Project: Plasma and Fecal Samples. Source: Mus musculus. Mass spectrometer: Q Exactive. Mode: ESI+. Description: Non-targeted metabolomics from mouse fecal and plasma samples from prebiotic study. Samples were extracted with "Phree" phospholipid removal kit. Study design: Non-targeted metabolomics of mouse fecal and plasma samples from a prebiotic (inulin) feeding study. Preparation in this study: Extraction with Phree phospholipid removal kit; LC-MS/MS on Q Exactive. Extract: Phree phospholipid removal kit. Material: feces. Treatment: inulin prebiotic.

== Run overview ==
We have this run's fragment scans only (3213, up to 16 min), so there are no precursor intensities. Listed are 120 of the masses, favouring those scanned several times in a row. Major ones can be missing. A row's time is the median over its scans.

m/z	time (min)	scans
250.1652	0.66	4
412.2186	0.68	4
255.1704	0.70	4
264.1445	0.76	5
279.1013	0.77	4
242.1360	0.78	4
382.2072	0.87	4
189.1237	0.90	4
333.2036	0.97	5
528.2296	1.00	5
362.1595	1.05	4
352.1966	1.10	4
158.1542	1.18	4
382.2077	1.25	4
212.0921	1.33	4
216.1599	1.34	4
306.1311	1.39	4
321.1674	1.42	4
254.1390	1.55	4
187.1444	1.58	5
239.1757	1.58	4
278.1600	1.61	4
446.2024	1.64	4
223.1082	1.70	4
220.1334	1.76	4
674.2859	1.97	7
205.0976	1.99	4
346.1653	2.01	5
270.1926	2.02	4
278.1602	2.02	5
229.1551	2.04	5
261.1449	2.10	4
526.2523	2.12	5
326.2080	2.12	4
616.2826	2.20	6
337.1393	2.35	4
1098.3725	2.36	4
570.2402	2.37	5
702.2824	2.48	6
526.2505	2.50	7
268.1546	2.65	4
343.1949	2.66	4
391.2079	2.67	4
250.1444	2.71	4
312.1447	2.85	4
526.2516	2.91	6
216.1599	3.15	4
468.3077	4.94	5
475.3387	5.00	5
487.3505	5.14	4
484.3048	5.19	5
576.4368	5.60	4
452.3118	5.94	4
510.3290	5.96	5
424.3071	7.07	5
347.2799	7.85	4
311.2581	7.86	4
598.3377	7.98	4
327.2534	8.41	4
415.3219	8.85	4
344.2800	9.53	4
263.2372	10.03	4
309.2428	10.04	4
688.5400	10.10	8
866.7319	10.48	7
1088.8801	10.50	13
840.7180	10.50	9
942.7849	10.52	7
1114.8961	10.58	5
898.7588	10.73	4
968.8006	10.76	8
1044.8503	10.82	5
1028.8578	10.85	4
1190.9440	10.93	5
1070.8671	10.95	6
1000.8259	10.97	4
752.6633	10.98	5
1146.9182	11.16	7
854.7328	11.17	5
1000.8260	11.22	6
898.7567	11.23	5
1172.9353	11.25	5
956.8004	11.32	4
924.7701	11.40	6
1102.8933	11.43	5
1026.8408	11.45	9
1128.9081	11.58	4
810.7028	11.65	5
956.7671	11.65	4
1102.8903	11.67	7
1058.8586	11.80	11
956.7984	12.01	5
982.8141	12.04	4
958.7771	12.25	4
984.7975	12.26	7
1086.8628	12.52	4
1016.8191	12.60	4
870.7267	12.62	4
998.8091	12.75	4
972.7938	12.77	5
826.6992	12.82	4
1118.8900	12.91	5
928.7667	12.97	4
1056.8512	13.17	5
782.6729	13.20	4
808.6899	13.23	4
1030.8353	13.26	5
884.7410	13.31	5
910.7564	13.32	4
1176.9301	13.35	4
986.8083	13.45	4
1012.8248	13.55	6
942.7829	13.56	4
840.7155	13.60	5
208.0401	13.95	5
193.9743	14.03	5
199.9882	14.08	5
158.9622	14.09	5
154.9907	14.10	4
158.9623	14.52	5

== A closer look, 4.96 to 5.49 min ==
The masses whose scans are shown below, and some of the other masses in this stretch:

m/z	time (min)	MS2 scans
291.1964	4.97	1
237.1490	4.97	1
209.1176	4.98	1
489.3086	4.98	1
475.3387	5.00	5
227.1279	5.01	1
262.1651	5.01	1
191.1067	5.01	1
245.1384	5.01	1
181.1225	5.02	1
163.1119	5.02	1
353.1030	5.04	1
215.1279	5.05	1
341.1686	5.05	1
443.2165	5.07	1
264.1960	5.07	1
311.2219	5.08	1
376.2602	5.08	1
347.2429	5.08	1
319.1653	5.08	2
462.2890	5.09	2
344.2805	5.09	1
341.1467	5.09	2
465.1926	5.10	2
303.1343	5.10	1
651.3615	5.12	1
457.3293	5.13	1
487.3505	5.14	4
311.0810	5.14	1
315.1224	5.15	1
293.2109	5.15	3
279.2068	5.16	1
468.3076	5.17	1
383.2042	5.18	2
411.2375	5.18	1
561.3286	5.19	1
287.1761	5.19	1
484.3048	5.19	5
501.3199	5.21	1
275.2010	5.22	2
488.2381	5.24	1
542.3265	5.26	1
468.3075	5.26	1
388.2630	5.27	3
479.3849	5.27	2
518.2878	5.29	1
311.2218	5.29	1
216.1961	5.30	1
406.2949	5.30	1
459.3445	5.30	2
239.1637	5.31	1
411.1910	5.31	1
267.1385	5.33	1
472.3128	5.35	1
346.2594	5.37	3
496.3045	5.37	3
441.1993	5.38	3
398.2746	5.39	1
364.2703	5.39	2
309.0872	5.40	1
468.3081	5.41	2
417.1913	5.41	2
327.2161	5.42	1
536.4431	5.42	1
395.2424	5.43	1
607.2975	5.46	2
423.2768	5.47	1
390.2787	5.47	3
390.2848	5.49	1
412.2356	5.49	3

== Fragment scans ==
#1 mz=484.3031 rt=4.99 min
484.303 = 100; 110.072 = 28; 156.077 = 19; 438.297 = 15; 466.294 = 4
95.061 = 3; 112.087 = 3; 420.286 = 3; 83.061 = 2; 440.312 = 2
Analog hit: a known compound | CCCCCCCCCCCC(=O)NC(Cc1c[nH]cn1)C(=O)O | [M+H]+ | delta +146.0579 | +C6H10O4. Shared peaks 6, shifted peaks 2. So [M+H]+ of C24H41N3O7. Treat the relationship as a lead only.
Assigned peaks: 83.061: C4H7N2+; 95.061: C5H7N2+; 110.072: C5H8N3+; 112.087: C5H10N3+; 156.077: C6H10N3O2+; 438.297: C23H40N3O5+ loss of CH2O2; 466.294: C24H40N3O6+ loss of H2O; 484.303: C24H42N3O7+ precursor

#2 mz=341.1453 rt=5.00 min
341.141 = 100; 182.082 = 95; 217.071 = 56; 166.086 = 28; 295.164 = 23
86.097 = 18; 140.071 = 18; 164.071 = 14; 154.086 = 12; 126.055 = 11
By mass alone: 126.055 C6H8NO2+, 86.097 C5H12N+. No confident formula. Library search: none.

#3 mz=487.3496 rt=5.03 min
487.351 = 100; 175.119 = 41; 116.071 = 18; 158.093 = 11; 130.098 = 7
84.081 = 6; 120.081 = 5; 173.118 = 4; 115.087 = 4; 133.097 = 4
By mass alone: 158.093 C6H12N3O2+, 133.097 C5H13N2O2+, 120.081 C8H10N+, 116.071 C5H10NO2+, 115.087 C5H11N2O+, 84.081 C5H10N+. Formula candidates: C24H47N4O6+ 0.45. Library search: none.

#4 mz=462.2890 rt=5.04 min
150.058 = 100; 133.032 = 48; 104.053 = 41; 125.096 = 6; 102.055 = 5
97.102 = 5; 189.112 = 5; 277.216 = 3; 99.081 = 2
Ion formula probably C23H44NO6S+. Estimated probability 0.72.
Assigned peaks: 97.102: C7H13+; 102.055: C4H8NO2+; 104.053: C4H10NS+; 125.096: C8H13O+; 133.032: C5H9O2S+; 150.058: C5H12NO2S+; 189.112: C9H17O4+

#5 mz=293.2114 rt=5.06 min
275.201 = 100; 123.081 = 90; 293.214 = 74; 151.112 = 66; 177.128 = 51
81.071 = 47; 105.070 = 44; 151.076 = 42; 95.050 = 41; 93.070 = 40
[M+H]+ of C18H28O3. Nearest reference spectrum 8-[3-oxo-2-[(E)-pent-2-enyl]cyclopenten-1-yl]octanoic acid, CCC=CCC1=C(CCCCCCCC(=O)O)CCC1=O; the fit is partial, so an isomer is as likely. Class: Fatty Acyls.
Assigned peaks: 81.071: C6H9+; 93.070: C7H9+; 95.050: C6H7O+ loss of C12H22O2; 105.070: C8H9+ loss of C10H20O3; 123.081: C8H11O+ loss of C10H18O2; 177.128: C12H17O+ loss of C6H12O2; 275.201: C18H27O2+ loss of H2O; 293.214: C18H29O3+ precursor

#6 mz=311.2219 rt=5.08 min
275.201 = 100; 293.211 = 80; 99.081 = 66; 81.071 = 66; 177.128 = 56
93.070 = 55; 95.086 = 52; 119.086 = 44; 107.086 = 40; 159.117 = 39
Composition C18H31O4+; not identified further. Estimated probability 1.00.
Assigned peaks: 81.071: C6H9+; 93.070: C7H9+; 95.086: C7H11+; 99.081: C6H11O+; 107.086: C8H11+; 119.086: C9H11+ loss of C9H20O4; 159.117: C12H15+; 177.128: C12H17O+ loss of C6H14O3; 275.201: C18H27O2+ loss of 2 H2O; 293.211: C18H29O3+ loss of H2O

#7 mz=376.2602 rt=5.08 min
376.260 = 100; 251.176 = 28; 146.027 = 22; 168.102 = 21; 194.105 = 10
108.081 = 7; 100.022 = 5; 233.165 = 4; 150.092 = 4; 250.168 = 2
By mass alone: 108.081 C7H10N+. No confident formula. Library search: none.

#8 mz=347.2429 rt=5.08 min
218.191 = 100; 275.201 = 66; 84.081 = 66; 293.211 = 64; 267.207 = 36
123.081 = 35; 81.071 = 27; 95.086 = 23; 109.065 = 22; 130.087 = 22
Losses from the precursor: 3 H2O to 293.211. By mass alone: 130.087 C6H12NO2+, 123.081 C8H11O+, 109.065 C7H9O+, 95.086 C7H11+, 84.081 C5H10N+, 81.071 C6H9+. No confident formula. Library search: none.

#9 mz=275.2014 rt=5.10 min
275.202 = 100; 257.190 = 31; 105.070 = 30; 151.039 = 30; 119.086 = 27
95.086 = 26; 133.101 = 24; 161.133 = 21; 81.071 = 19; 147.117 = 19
Composition C18H27O2+; not identified further. Estimated probability 1.00.
Assigned peaks: 81.071: C6H9+ loss of C12H18O2; 95.086: C7H11+ loss of C11H16O2; 105.070: C8H9+ loss of C10H18O2; 119.086: C9H11+ loss of C9H16O2; 133.101: C10H13+ loss of C8H14O2; 147.117: C11H15+ loss of C7H12O2; 161.133: C12H17+ loss of C6H10O2; 257.190: C18H25O+ loss of H2O; 275.202: C18H27O2+ precursor

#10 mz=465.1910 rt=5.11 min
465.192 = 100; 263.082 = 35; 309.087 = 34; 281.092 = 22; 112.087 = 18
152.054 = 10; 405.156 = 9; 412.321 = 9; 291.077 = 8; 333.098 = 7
Formula candidates: C21H30N4O6P+ 0.15. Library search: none.

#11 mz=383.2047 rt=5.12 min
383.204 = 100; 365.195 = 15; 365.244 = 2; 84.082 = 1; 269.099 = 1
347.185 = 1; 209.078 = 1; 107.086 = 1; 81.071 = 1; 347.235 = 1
Likely formula C18H32O7 ([M+Na]+, ion C18H32NaO7+). Estimated probability 0.92.
Assigned peaks: 81.071: C6H9+; 107.086: C8H11+; 209.078: C9H14NaO4+ loss of C9H18O3; 269.099: C11H18NaO6+ loss of C7H14O; 365.195: C18H30NaO6+ loss of H2O; 383.204: C18H32NaO7+ precursor

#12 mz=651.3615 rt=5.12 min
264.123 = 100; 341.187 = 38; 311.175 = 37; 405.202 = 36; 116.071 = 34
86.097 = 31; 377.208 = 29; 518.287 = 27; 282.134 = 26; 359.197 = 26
Likely formula C32H50N4O10 ([M+H]+, ion C32H51N4O10+). Estimated probability 0.88. Class: Carboxylic acids and derivatives.
Assigned peaks: 86.097: C5H12N+; 116.071: C5H10NO2+; 264.123: C14H18NO4+; 282.134: C14H20NO5+; 311.175: C19H23N2O2+; 341.187: C20H25N2O3+; 359.197: C20H27N2O4+; 377.208: C20H29N2O5+; 405.202: C21H29N2O6+; 518.287: C27H40N3O7+ loss of C5H11NO3

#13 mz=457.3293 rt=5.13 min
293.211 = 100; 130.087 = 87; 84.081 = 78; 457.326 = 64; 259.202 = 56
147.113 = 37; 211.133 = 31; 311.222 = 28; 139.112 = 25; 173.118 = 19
Ion formula probably C24H45N2O6+. A better scan would help confirm this. Estimated probability 0.78.
Assigned peaks: 84.081: C5H10N+; 130.087: C6H12NO2+; 139.112: C9H15O+; 147.113: C6H15N2O2+; 173.118: C9H17O3+; 211.133: C12H19O3+; 259.202: C13H27N2O3+ loss of C11H18O3; 293.211: C18H29O3+ loss of C6H16N2O3; 311.222: C18H31O4+ loss of C6H14N2O2; 457.326: C24H45N2O6+ precursor

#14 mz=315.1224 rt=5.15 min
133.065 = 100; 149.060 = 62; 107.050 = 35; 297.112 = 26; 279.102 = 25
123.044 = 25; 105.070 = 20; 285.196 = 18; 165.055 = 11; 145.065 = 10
Likely formula C18H18O5 ([M+H]+, ion C18H19O5+). Estimated probability 0.95. Class: Furanoid lignans.
Assigned peaks: 105.070: C8H9+; 107.050: C7H7O+; 123.044: C7H7O2+ loss of C11H12O3; 133.065: C9H9O+ loss of C9H10O4; 145.065: C10H9O+ loss of C8H10O4; 149.060: C9H9O2+ loss of C9H10O3; 165.055: C9H9O3+ loss of C9H10O2; 279.102: C18H15O3+ loss of 2 H2O; 297.112: C18H17O4+ loss of H2O
Structure candidates for C18H18O5 [M+H]+, most likely first: 5-Hydroxyenterolactone, O=C1OCC(Cc2cccc(O)c2)C1Cc1cc(O)cc(O)c1 0.26; 4'-Hydroxyenterolactone, O=C1OCC(Cc2ccc(O)c(O)c2)C1Cc1cccc(O)c1 0.10; 4-Hydroxyenterolactone, O=C1OCC(Cc2cccc(O)c2)C1Cc1ccc(O)c(O)c1 0.08; 6'-Hydroxyenterolactone, O=C1OCC(Cc2cc(O)ccc2O)C1Cc1cccc(O)c1 0.04; 6-Hydroxyenterolactone, O=C1OCC(Cc2cccc(O)c2)C1Cc1cc(O)ccc1O 0.04; something else 0.48

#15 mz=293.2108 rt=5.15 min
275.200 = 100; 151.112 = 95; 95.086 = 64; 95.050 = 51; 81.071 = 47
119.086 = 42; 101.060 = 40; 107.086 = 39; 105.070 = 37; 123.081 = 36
Composition C18H29O3+; not identified further. Estimated probability 1.00.
Assigned peaks: 81.071: C6H9+; 95.050: C6H7O+ loss of C12H22O2; 95.086: C7H11+ loss of C11H18O3; 101.060: C5H9O2+ loss of C13H20O; 105.070: C8H9+ loss of C10H20O3; 107.086: C8H11+ loss of C10H18O3; 119.086: C9H11+ loss of C9H18O3; 123.081: C8H11O+ loss of C10H18O2; 151.112: C10H15O+ loss of C8H14O2; 275.200: C18H27O2+ loss of H2O

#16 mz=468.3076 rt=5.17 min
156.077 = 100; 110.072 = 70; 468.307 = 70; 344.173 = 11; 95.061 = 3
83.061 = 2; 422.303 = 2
Likely formula C24H41N3O6 ([M+H]+, ion C24H42N3O6+). Estimated probability 0.96. Class: Carboxylic acids and derivatives.
Assigned peaks: 110.072: C5H8N3+; 156.077: C6H10N3O2+; 468.307: C24H42N3O6+ precursor

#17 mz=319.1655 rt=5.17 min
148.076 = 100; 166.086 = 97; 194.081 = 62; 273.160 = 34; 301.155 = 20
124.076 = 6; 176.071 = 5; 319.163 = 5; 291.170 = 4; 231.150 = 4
Likely formula C17H22N2O4 ([M+H]+, ion C17H23N2O4+). Estimated probability 0.95.
Assigned peaks: 124.076: C7H10NO+ loss of C10H13NO3; 148.076: C9H10NO+ loss of C8H13NO3; 166.086: C9H12NO2+ loss of C8H11NO2; 176.071: C10H10NO2+ loss of C7H13NO2; 194.081: C10H12NO3+ loss of C7H11NO; 231.150: C14H19N2O+ loss of C3H4O3; 273.160: C16H21N2O2+ loss of CH2O2; 291.170: C16H23N2O3+ loss of CO; 301.155: C17H21N2O3+ loss of H2O; 319.163: C17H23N2O4+ precursor

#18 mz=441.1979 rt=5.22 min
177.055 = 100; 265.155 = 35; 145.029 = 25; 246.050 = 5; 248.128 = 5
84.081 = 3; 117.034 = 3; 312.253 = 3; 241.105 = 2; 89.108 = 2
Formula candidates: C19H29N4O8+ 0.15. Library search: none.

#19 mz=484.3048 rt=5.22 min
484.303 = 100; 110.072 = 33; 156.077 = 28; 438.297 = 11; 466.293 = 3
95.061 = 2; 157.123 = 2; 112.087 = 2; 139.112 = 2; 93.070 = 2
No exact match. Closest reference: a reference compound, CCCCCCCCCCCC(=O)NC(Cc1c[nH]cn1)C(=O)O ([M+H]+ 338.2438), shifted by +146.0579 (+C6H10O4). (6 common, 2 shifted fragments) Formula C24H41N3O7, [M+H]+. Treat the relationship as a lead only.
Assigned peaks: 95.061: C5H7N2+; 110.072: C5H8N3+; 112.087: C5H10N3+; 156.077: C6H10N3O2+; 438.297: C23H40N3O5+ loss of CH2O2; 466.293: C24H40N3O6+ loss of H2O; 484.303: C24H42N3O7+ precursor

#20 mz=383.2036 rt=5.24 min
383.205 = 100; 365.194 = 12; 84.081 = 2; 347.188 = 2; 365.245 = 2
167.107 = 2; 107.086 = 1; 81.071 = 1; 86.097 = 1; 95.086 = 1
Losses from the precursor: H2O to 365.194. By mass alone: 107.086 C8H11+, 95.086 C7H11+, 86.097 C5H12N+, 84.081 C5H10N+, 81.071 C6H9+. No confident formula. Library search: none.

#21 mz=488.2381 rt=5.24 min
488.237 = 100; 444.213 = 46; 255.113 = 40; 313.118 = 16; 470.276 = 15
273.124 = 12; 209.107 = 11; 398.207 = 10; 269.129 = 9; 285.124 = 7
Formula candidates: C25H34N3O7+ 0.14. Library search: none.

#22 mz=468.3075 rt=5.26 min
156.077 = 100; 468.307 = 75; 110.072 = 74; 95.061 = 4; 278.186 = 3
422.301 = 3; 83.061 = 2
Likely formula C24H41N3O6 ([M+H]+, ion C24H42N3O6+). Estimated probability 0.97. Class: Carboxylic acids and derivatives.
Assigned peaks: 110.072: C5H8N3+; 156.077: C6H10N3O2+; 468.307: C24H42N3O6+ precursor

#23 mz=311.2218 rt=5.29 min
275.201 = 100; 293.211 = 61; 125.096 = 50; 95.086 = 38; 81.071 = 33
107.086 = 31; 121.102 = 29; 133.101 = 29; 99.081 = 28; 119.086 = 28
Composition C18H31O4+; not identified further. Estimated probability 1.00. Class: Fatty Acyls.
Assigned peaks: 81.071: C6H9+; 95.086: C7H11+; 99.081: C6H11O+; 107.086: C8H11+; 119.086: C9H11+ loss of C9H20O4; 121.102: C9H13+ loss of C9H18O4; 125.096: C8H13O+ loss of C10H18O3; 133.101: C10H13+ loss of C8H18O4; 275.201: C18H27O2+ loss of 2 H2O; 293.211: C18H29O3+ loss of H2O

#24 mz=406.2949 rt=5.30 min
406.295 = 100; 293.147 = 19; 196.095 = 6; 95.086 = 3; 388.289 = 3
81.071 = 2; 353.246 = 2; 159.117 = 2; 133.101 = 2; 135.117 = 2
Ion formula probably C24H40NO4+.

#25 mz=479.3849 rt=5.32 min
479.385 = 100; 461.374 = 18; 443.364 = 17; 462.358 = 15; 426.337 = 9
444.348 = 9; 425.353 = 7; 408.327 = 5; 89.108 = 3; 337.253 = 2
Likely formula C28H50N2O4 ([M+H]+, ion C28H51N2O4+). Estimated probability 0.96. Class: Steroids and steroid derivatives.
Assigned peaks: 89.108: C4H13N2+; 408.327: C28H42NO+; 425.353: C28H45N2O+ loss of 3 H2O; 426.337: C28H44NO2+ loss of 2 H2O + NH3; 443.364: C28H47N2O2+ loss of 2 H2O; 444.348: C28H46NO3+ loss of H2O + NH3; 461.374: C28H49N2O3+ loss of H2O; 462.358: C28H48NO4+ loss of NH3; 479.385: C28H51N2O4+ precursor
Structure candidates for C28H50N2O4 [M+H]+, most likely first: CC(CCC(=O)NCCCCN)C1CCC2C3C(O)C(O)C4CC(O)CCC4(C)C3CCC12C (in silico) 0.18; something else 0.82

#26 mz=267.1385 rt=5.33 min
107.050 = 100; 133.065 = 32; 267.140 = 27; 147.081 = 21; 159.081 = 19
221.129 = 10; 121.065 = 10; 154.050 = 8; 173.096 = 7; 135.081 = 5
Likely formula C18H18O2 ([M+H]+, ion C18H19O2+). Estimated probability 0.75.
Assigned peaks: 107.050: C7H7O+ loss of C11H12O; 121.065: C8H9O+ loss of C10H10O; 133.065: C9H9O+ loss of C9H10O; 135.081: C9H11O+ loss of C9H8O; 147.081: C10H11O+ loss of C8H8O; 159.081: C11H11O+ loss of C7H8O; 173.096: C12H13O+ loss of C6H6O; 267.140: C18H19O2+ precursor
Structure candidates for C18H18O2 [M+H]+, most likely first: 4b,5,6,10b,11,12-hexahydrochrysene-2,8-diol, Oc1ccc2c(c1)CCC1c3ccc(O)cc3CCC21 0.08; Oc1ccc2c(c1)CCC1(C2)Cc2ccc(O)cc2C1 0.05; Oc1ccc2c(c1)CC1(CC2)Cc2ccc(O)cc2C1 0.04; something else 0.83

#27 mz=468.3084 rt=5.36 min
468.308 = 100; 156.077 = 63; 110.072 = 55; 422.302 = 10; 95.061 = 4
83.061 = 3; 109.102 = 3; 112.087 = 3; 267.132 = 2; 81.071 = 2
Likely formula C24H41N3O6 ([M+H]+, ion C24H42N3O6+). Estimated probability 0.94. Class: Carboxylic acids and derivatives.
Assigned peaks: 83.061: C4H7N2+; 95.061: C5H7N2+; 109.102: C8H13+; 110.072: C5H8N3+; 156.077: C6H10N3O2+; 422.302: C23H40N3O4+ loss of CH2O2; 468.308: C24H42N3O6+ precursor

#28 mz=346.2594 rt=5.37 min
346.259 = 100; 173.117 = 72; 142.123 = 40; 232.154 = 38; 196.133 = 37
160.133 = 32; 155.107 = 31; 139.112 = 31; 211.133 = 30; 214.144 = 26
Likely formula C18H35NO5 ([M+H]+, ion C18H36NO5+). Estimated probability 0.88.
Assigned peaks: 139.112: C9H15O+; 142.123: C8H16NO+; 155.107: C9H15O2+ loss of C9H21NO3; 160.133: C8H18NO2+ loss of C10H18O3; 173.117: C9H17O3+ loss of C9H19NO2; 214.144: C11H20NO3+ loss of C7H16O2; 232.154: C11H22NO4+ loss of C7H14O; 346.259: C18H36NO5+ precursor

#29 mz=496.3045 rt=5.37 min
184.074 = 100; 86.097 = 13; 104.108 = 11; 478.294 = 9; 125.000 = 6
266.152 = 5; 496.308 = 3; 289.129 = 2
Lipid PC 15:0 (C23H46NO8P, [M+H]+); chains and positions are not fixed. Estimated probability 0.94.
Assigned peaks: 86.097: C5H12N+; 104.108: C5H14NO+; 125.000: C2H6O4P+; 184.074: C5H15NO4P+; 266.152: C11H25NO4P+; 478.294: C23H45NO7P+ loss of H2O; 496.308: C23H47NO8P+ precursor

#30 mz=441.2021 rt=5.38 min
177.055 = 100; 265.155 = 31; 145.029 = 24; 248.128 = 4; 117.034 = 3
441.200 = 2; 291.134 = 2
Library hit: Diferuloyl putrescine; C24H28N2O6; [M+H]+; COc1cc(C=CC(=O)NCCCCNC(=O)C=Cc2ccc(O)c(OC)c2)ccc1O. (Benzenoids / Phenols).
Assigned peaks: 117.034: C8H5O+; 145.029: C9H5O2+; 177.055: C10H9O3+ feruloyl acylium; 248.128: C14H18NO3+ (*CCCCNC(=O)C=Cc1ccc(O)c(OC)c1); 265.155: C14H21N2O3+ (*NCCCCNC(=O)C=Cc1ccc(O)c(OC)c1); 291.134: C15H19N2O4+ (*C(=O)NCCCCNC(=O)C=Cc1ccc(O)c(OC)c1); 441.200: C24H29N2O6+ precursor

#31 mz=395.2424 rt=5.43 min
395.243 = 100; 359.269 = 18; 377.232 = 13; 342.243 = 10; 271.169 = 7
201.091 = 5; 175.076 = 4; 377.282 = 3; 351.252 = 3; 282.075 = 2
Losses from the precursor: H2O to 377.232, CO2 to 351.252. No confident formula. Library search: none.

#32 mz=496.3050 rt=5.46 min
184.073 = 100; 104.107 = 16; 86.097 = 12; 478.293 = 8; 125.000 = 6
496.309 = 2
Lipid PC 15:0 (C23H46NO8P, [M+H]+); chains and positions are not fixed. Estimated probability 0.95.
Assigned peaks: 86.097: C5H12N+; 104.107: C5H14NO+; 125.000: C2H6O4P+; 184.073: C5H15NO4P+; 478.293: C23H45NO7P+ loss of H2O; 496.309: C23H47NO8P+ precursor

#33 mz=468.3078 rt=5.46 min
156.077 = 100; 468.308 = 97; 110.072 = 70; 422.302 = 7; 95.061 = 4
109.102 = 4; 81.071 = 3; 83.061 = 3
Likely formula C24H41N3O6 ([M+H]+, ion C24H42N3O6+). Estimated probability 0.96. Class: Carboxylic acids and derivatives.
Assigned peaks: 110.072: C5H8N3+; 156.077: C6H10N3O2+; 422.302: C23H40N3O4+ loss of CH2O2; 468.308: C24H42N3O6+ precursor

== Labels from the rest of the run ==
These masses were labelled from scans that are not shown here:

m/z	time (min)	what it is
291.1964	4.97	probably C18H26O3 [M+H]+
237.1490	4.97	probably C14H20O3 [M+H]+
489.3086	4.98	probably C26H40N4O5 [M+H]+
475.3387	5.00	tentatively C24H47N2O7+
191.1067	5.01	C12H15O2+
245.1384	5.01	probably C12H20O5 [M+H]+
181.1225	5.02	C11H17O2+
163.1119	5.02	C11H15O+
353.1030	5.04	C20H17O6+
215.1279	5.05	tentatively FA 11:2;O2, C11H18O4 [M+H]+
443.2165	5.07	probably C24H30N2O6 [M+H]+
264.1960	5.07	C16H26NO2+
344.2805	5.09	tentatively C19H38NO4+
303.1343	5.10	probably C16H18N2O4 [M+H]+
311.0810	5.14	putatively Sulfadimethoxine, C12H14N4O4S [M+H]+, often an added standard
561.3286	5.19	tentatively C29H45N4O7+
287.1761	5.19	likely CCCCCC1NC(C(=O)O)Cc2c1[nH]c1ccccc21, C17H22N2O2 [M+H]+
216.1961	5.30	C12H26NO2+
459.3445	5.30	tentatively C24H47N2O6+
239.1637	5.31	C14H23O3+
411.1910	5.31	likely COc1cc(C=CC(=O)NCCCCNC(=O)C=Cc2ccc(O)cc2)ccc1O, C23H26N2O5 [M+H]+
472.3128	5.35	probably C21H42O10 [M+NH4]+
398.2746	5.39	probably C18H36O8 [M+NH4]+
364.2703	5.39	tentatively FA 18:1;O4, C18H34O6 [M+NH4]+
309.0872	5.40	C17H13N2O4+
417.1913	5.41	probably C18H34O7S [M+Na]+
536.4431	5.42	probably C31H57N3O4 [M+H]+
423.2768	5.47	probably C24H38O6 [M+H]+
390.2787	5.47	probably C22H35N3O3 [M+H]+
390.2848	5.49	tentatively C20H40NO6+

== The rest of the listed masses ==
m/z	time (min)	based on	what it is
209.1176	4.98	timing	probably [M+H-2H2O]+ of the molecule that gives 245.1384 (C12H20O5)
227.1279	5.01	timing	probably [M+H-H2O]+ of the molecule that gives 245.1384 (C12H20O5)
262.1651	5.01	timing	probably [M+NH4]+ of the molecule that gives 245.1384 (C12H20O5)
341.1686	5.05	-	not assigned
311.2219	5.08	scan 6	C18H31O4+
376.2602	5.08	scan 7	not assigned
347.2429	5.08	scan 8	not assigned
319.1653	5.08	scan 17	probably C17H22N2O4 [M+H]+
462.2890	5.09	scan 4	tentatively C23H44NO6S+
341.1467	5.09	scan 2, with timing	probably [M+Na]+ of the molecule that gives 319.1653 (C17H22N2O4)
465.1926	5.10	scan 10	not assigned
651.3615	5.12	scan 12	probably C32H50N4O10 [M+H]+
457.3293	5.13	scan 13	tentatively C24H45N2O6+
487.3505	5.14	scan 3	not assigned
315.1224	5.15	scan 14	probably C18H18O5 [M+H]+
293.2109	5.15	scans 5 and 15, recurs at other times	tentatively 8-[3-oxo-2-[(E)-pent-2-enyl]cyclopenten-1-yl]octanoic acid or an isomer, C18H28O3 [M+H]+ (perhaps background, or a peak's tail)
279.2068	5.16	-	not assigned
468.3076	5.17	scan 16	probably C24H41N3O6 [M+H]+
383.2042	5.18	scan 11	probably C18H32O7 [M+Na]+
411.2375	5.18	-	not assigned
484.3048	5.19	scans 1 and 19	probably C24H41N3O7 [M+H]+
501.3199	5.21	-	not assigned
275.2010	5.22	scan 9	C18H27O2+
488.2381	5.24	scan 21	not assigned
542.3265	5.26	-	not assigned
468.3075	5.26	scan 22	probably C24H41N3O6 [M+H]+
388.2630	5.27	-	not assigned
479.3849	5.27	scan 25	probably C28H50N2O4 [M+H]+
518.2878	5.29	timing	probably [M+Na]+ of the molecule that gives 496.3045 (PC 15:0)
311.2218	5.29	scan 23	C18H31O4+
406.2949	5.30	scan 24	tentatively C24H40NO4+
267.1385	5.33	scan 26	probably C18H18O2 [M+H]+
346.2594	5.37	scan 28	probably C18H35NO5 [M+H]+
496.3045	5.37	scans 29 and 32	PC 15:0, C23H46NO8P [M+H]+
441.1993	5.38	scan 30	putatively Diferuloyl putrescine, C24H28N2O6 [M+H]+
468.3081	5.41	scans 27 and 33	probably C24H41N3O6 [M+H]+
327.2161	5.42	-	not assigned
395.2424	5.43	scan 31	not assigned
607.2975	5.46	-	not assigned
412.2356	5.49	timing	probably [M+NH4]+ of the molecule that gives 417.1913 (C18H34O7S)

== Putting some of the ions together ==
- At 5.01 min, 4 masses probably come from one molecule, C12H20O5: 245.1384 [M+H]+, 262.1651 [M+NH4]+, 227.1279 [M+H-H2O]+ and 209.1176 [M+H-2H2O]+.
- At 5.08 min, 2 masses probably come from one molecule, C17H22N2O4: 319.1653 [M+H]+ and 341.1467 [M+Na]+.
- At 5.37 min, 2 masses probably come from one molecule, PC 15:0 (C23H46NO8P): 496.3045 [M+H]+ and 518.2878 [M+Na]+.
- At 5.41 min, 2 masses probably come from one molecule, C18H34O7S: 417.1913 [M+Na]+ and 412.2356 [M+NH4]+.